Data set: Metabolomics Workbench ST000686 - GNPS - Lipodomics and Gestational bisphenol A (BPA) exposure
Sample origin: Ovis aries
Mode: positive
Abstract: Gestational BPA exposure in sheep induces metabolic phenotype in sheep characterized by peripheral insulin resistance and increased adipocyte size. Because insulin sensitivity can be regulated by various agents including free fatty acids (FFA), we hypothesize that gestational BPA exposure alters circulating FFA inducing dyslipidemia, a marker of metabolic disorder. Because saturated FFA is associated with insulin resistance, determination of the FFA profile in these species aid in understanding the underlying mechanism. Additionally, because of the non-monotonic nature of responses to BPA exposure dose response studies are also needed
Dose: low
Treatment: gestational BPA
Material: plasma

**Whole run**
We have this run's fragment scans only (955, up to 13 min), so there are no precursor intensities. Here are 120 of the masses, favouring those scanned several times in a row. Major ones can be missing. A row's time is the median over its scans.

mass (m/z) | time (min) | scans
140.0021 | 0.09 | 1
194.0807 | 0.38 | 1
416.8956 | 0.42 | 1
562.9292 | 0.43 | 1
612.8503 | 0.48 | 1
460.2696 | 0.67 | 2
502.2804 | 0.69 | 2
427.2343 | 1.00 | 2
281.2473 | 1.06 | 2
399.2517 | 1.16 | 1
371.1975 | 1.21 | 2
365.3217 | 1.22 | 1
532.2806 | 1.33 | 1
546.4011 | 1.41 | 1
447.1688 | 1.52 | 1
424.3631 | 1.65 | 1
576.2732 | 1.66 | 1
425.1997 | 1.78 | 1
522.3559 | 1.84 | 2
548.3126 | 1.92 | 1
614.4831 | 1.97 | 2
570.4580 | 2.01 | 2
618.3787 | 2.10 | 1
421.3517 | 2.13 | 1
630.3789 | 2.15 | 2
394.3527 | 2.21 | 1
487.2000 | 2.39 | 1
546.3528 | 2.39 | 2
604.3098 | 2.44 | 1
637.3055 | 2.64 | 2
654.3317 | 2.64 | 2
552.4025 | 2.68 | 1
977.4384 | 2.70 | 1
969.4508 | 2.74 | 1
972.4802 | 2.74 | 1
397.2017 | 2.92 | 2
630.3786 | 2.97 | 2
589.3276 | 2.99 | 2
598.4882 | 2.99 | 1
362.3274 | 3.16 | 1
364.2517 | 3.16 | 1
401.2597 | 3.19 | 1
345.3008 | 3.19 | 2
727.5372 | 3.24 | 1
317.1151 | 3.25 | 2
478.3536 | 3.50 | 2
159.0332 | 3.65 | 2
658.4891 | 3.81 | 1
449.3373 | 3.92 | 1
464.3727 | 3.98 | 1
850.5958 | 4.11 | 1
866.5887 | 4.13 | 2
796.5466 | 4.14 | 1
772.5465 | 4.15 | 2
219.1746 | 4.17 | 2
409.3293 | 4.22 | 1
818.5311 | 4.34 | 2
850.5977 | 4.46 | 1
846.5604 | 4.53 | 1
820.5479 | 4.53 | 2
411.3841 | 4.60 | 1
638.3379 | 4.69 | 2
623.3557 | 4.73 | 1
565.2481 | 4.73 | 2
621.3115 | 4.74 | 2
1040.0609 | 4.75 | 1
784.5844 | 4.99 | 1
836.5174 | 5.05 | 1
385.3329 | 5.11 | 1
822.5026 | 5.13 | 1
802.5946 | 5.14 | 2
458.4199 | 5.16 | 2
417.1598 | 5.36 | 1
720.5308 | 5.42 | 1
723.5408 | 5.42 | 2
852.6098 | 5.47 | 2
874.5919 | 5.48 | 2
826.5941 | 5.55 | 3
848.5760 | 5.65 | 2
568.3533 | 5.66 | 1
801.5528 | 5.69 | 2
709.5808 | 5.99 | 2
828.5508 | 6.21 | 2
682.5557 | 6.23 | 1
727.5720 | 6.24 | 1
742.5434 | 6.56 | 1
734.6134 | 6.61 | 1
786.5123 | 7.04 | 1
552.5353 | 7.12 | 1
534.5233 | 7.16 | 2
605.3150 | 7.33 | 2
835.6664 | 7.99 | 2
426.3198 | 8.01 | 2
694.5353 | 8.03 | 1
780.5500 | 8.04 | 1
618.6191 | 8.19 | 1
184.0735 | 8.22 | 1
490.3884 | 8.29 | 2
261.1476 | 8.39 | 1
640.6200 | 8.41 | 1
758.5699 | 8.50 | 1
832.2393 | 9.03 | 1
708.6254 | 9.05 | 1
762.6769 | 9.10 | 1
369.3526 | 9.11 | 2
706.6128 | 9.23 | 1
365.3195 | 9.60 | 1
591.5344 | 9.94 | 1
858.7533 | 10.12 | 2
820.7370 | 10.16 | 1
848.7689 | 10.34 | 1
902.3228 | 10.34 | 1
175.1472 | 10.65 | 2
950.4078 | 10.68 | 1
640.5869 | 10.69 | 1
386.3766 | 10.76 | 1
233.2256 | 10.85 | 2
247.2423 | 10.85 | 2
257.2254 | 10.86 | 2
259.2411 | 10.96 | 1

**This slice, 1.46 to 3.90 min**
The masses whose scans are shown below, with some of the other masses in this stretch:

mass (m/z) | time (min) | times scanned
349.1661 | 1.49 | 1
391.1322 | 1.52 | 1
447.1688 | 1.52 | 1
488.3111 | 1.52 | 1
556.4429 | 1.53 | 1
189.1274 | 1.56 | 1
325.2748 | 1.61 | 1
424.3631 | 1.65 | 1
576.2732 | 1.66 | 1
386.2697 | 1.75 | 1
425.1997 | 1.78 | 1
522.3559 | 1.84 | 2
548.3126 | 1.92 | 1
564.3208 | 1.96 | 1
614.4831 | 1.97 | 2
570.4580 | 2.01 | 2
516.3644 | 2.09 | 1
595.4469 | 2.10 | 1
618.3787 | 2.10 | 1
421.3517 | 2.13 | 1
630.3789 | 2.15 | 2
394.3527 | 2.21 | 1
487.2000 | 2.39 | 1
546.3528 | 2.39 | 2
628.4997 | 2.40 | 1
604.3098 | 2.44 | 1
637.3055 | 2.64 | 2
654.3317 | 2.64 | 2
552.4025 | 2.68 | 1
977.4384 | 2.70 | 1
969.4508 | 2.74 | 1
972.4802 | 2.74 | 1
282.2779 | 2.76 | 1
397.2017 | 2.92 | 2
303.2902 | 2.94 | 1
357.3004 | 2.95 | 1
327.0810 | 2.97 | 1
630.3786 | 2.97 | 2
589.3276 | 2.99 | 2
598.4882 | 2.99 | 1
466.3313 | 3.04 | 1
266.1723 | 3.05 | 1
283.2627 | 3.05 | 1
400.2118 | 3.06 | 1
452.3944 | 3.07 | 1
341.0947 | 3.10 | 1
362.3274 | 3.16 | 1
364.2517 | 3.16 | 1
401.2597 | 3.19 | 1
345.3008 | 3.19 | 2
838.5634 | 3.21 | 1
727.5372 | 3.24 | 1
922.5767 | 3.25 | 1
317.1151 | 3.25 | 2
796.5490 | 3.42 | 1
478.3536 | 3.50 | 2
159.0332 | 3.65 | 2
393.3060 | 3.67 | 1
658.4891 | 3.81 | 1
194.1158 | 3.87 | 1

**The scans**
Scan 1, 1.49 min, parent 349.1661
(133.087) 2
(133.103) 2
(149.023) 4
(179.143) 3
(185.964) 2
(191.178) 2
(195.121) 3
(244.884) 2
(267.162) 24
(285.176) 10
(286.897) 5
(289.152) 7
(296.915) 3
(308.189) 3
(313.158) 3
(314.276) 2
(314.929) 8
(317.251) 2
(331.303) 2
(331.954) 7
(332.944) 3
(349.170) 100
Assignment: By mass alone: 133.103 C10H13+.

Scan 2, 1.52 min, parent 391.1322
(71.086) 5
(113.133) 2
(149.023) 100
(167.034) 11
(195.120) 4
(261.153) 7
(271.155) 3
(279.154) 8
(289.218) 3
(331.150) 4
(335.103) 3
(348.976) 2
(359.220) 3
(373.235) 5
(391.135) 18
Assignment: Ranked ion formulas (unconfirmed): C19H23N2O5S+, score 0.56. Top candidate: [M+H]+ of C19H22N2O5S. Under C19H23N2O5S+: peaks explained: 167.034 C8H7O4+, 149.023 C8H5O3+.

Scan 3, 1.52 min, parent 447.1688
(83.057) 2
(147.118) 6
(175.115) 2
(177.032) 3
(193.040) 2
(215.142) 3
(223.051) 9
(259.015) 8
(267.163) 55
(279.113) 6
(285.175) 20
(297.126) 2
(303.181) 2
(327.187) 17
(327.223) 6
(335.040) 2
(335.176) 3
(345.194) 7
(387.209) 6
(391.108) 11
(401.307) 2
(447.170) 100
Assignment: Ranked ion formulas (unconfirmed): C22H28N2O6P+, score 0.13. Mass differences fit C4H8 to 391.108. By mass alone: 147.118 C11H15+.

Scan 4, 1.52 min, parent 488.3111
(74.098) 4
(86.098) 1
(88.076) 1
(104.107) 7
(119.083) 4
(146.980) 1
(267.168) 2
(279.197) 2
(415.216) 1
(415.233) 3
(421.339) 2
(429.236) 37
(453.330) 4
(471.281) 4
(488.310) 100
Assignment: Fragments: 471.281 C23H45NaO6P+, 429.236 C20H39NaO6P+, 104.107 C5H14NO+. Ion C23H48NNaO6P+, likely [M+Na]+ of C23H48NO6P; structure open.

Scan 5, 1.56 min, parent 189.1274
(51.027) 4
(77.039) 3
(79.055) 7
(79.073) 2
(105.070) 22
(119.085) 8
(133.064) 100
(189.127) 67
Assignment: Assigned ions: 133.064 C9H9O+, 119.085 C9H11+, 105.070 C8H9+, 79.055 C6H7+. Composition C13H17O+; not identified further.

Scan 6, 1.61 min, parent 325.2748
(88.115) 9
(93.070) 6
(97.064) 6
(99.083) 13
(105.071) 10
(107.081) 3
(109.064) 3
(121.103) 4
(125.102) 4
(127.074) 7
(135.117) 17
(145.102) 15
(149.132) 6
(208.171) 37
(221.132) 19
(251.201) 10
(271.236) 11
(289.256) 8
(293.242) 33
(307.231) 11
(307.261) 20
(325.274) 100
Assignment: By mass alone: 135.117 C10H15+, 107.081 C3H11N2O2+, 105.071 C8H9+, 93.070 C7H9+.

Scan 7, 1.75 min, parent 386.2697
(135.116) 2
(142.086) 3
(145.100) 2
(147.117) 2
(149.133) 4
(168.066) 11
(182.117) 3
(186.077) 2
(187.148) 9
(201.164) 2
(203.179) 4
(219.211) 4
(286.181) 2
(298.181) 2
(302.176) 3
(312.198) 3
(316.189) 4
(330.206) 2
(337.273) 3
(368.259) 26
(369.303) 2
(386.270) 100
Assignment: Fragments: 368.259 C24H34NO2+, 187.148 C14H19+, 168.066 C8H10NO3+. Ion C24H36NO3+, likely [M+H]+ of C24H35NO3; structure open.
Candidates for C24H35NO3 [M+H]+, with the chance of each: CC=C(C)C1C(C)=CC2CCCC(C)C2C1C(O)=C1C(=O)NC(C(C)C)C1=O (in silico) 0.07; CC=C(C)C1C(C)=CC2CCCC(C)C2C1C(=O)C1=C(O)C(CC)N(C)C1=O (in silico) 0.05; something else 0.88

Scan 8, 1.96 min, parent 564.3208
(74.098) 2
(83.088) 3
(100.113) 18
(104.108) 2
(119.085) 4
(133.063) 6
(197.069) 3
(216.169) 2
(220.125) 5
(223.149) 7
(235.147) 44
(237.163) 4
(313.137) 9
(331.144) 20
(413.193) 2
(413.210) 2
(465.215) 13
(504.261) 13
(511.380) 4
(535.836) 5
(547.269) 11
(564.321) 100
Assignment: By mass alone: 119.085 C9H11+, 100.113 C6H14N+.

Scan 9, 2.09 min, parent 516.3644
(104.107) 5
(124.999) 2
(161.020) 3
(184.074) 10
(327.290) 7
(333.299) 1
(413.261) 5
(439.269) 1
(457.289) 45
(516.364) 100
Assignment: Mass differences fit C3H9N to 457.289. By mass alone: 104.107 C5H14NO+.

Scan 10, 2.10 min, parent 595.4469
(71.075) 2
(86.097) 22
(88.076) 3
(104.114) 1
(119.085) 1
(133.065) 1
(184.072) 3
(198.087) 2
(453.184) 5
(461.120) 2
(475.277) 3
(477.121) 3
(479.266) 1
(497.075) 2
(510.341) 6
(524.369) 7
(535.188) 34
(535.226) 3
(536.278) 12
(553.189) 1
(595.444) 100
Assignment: By mass alone: 88.076 C4H10NO+, 86.097 C5H12N+.

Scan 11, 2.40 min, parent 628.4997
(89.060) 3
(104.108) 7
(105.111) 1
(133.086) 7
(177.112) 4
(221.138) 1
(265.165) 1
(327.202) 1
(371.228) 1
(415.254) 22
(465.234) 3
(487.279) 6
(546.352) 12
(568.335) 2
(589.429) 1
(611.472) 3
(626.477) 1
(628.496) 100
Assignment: Composition C32H70NO10+; not identified further. Likely class: Organooxygen compounds.

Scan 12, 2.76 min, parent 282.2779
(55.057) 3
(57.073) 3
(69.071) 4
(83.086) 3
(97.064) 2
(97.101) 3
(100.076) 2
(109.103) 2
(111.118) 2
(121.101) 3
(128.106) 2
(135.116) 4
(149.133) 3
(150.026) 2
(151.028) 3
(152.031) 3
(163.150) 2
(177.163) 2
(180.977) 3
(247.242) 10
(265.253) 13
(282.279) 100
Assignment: Assigned product ions: 265.253 C18H33O+, 247.242 C18H31+, 135.116 C10H15+, 97.101 C7H13+, 83.086 C6H11+, 69.071 C5H9+. Lipid FA 18:1 amide (C18H35NO, [M+H]+); chains and positions are not fixed.

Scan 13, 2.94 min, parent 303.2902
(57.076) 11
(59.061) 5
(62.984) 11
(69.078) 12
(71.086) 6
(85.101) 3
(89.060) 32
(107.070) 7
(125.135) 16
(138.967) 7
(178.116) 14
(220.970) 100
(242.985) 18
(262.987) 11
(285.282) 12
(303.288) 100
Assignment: By mass alone: 107.070 C4H11O3+, 89.060 C4H9O2+, 71.086 C5H11+, 59.061 C2H7N2+. Commonly read as 89.060 (polyethylene glycol unit), though other structures fit.

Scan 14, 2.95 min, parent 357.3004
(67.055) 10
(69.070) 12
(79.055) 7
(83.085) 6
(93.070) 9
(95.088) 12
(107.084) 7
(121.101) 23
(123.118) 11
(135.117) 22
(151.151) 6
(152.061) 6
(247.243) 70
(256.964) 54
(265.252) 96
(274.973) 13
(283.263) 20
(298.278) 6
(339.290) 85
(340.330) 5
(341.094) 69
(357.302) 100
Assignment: Peaks explained: 339.290 C21H39O3+, 265.252 C18H33O+, 247.243 C18H31+, 121.101 C9H13+. Lipid MG 18:1 (C21H40O4, [M+H]+); chains and positions are not fixed.

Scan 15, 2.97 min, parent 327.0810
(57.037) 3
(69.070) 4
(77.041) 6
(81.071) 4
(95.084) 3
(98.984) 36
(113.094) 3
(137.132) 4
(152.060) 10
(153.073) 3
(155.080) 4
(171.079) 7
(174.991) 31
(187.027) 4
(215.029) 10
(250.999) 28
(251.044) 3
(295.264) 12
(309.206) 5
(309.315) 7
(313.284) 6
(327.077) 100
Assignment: By mass alone: 81.071 C6H9+, 69.070 C5H9+.

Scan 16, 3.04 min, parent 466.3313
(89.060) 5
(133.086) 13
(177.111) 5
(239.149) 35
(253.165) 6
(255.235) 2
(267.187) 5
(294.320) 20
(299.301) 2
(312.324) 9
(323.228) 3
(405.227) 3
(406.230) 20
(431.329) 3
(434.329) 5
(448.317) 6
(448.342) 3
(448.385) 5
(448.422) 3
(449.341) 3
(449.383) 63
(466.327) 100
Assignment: Tentative composition C23H49NO6P+. This scan alone may not settle the call.

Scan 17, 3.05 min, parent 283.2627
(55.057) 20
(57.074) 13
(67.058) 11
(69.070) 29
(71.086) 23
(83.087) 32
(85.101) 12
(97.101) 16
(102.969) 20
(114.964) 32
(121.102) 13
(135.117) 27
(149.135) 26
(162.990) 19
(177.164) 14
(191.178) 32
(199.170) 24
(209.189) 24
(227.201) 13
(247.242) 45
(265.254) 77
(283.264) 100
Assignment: Fragments: 265.254 C18H33O+, 247.242 C18H31+. Composition C18H35O2+; not identified further.

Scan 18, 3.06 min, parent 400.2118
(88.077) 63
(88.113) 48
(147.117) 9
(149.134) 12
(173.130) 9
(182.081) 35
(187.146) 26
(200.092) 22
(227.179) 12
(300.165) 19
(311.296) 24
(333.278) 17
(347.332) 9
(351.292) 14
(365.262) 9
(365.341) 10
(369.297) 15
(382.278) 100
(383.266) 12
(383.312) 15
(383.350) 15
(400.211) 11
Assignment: By mass alone: 149.134 C11H17+, 147.117 C11H15+, 88.113 C5H14N+, 88.077 C4H10NO+.

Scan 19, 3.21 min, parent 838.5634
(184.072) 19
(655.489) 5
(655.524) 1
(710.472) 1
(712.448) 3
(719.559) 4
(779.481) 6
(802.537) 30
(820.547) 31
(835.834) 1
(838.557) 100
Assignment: Assigned product ions: 820.547 C46H79NO9P+, 802.537 C46H77NO8P+. Tentative composition C46H81NO10P+.

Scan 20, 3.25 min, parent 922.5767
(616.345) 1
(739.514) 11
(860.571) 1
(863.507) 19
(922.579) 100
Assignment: Fragment formulas: 863.507 C45H77NaO12P+, 860.571 C45H83NO12P+. Ion C48H86NNaO12P+, likely [M+Na]+ of C48H86NO12P; structure open. Likely class: Glycerophospholipids.
Candidates for C48H86NO12P [M+Na]+, with the chance of each: CCCCCC=CCC=CCCCCCCCCCC(=O)OCC(COP(=O)([O-])OCC[N+](C)(C)C)OC(=O)CCCC=CCC1C(O)CC(O)OC1C=CC(O)CCCCC 0.17; CCCCCc1oc(CCCCCCCCC(=O)OC(COC(=O)CCCCCCC2C(O)CC(O)C2C=CC(O)CCCCC)COP(=O)([O-])OCC[N+](C)(C)C)c(C)c1C 0.10; CCCCCC=CCC=CCCCCCCCCCC(=O)OC(COC(=O)CCCC=CCC1C(O)CC(O)OC1C=CC(O)CCCCC)COP(=O)([O-])OCC[N+](C)(C)C 0.09; CCCCCC(O)C=CC1C(O)CC(O)C1CCCCCCC(=O)OC(COC(=O)CCCCCCCCCCc1oc(CCC)c(C)c1C)COP(=O)([O-])OCC[N+](C)(C)C 0.08; CCCCCC(O)C=CC1C(O)CC(O)C1CCCCCCC(=O)OCC(COP(=O)([O-])OCC[N+](C)(C)C)OC(=O)CCCCCCCCCCc1oc(CCC)c(C)c1C 0.08; something else 0.48

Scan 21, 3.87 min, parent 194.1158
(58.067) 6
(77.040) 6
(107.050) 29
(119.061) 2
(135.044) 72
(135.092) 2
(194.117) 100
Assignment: Assigned ions: 135.044 C8H7O2+, 107.050 C7H7O+. [M]+ of C11H16NO2; a weak lead is (4-carboxyphenyl)methyl-trimethylazanium, C[N+](C)(C)Cc1ccc(C(=O)O)cc1 or something close to it.
Candidates for C11H16NO2 [M]+, with the chance of each: (4-carboxyphenyl)methyl-trimethylazanium, C[N+](C)(C)Cc1ccc(C(=O)O)cc1 0.34; (3-carboxyphenyl)methyl-trimethylazanium, C[N+](C)(C)Cc1cccc(C(=O)O)c1 0.06; something else 0.60

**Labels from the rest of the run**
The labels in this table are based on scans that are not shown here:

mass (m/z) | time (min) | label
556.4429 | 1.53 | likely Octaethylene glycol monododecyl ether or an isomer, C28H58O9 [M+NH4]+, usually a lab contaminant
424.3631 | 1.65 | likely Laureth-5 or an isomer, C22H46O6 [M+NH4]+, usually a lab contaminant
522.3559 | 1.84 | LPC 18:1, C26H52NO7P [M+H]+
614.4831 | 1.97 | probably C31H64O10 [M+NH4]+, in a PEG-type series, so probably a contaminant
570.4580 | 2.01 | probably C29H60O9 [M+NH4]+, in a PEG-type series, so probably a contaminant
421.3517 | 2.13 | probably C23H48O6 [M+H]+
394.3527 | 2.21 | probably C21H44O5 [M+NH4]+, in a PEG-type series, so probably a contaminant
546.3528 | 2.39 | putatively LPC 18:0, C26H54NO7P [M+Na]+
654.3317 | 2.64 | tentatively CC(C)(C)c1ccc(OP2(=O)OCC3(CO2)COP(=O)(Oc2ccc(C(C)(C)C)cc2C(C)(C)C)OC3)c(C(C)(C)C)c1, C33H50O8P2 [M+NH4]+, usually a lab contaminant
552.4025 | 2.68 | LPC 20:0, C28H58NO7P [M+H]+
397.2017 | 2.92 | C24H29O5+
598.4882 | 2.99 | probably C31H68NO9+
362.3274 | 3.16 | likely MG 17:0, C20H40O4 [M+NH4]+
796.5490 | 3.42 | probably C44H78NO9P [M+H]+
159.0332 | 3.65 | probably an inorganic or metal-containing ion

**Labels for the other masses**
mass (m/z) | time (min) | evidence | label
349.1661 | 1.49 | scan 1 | no label
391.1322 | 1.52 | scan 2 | no label
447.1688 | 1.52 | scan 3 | no label
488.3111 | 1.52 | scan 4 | probably C23H48NO6P [M+Na]+
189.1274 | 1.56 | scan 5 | C13H17O+
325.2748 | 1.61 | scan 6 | no label
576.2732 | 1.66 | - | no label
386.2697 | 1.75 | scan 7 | probably C24H35NO3 [M+H]+
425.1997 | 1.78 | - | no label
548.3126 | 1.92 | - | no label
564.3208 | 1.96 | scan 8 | no label
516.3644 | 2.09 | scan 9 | no label
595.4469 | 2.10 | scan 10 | no label
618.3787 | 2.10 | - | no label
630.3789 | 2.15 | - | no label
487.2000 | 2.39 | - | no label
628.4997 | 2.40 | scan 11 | C32H70NO10+, in a PEG-type series, so probably a contaminant
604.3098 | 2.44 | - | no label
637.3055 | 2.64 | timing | probably [M+H]+ of the molecule that gives 654.3317 (C33H50O8P2), usually a lab contaminant
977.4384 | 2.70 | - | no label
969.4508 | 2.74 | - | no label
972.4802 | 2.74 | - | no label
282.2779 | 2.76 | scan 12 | FA 18:1 amide, C18H35NO [M+H]+, usually a lab contaminant
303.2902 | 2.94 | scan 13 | no label
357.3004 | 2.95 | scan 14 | MG 18:1, C21H40O4 [M+H]+
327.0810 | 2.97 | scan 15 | no label
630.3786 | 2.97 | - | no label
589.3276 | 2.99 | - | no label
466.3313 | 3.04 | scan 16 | tentatively C23H49NO6P+
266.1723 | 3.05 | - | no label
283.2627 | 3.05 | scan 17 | C18H35O2+
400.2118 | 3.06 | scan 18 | no label
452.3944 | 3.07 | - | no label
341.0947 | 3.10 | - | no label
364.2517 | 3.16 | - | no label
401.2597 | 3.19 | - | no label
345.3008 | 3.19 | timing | probably [M+H]+ of the molecule that gives 362.3274 (likely MG 17:0)
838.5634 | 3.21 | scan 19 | tentatively C46H81NO10P+
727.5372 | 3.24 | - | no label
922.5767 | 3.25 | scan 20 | probably C48H86NO12P [M+Na]+
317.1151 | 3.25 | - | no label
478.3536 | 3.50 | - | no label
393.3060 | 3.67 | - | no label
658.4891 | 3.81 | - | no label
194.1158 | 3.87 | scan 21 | tentatively (4-carboxyphenyl)methyl-trimethylazanium or an isomer, C11H16NO2 [M]+, usually a lab contaminant

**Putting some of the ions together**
- At 2.64 min, 2 masses probably come from one molecule, tentatively CC(C)(C)c1ccc(OP2(=O)OCC3(CO2)COP(=O)(Oc2ccc(C(C)(C)C)cc2C(C)(C)C)OC3)c(C(C)(C)C)c1 (C33H50O8P2), usually a lab contaminant: 654.3317 [M+NH4]+ and 637.3055 [M+H]+.
- At 3.16 min, 2 masses probably come from one molecule, likely MG 17:0 (C20H40O4): 362.3274 [M+NH4]+ and 345.3008 [M+H]+.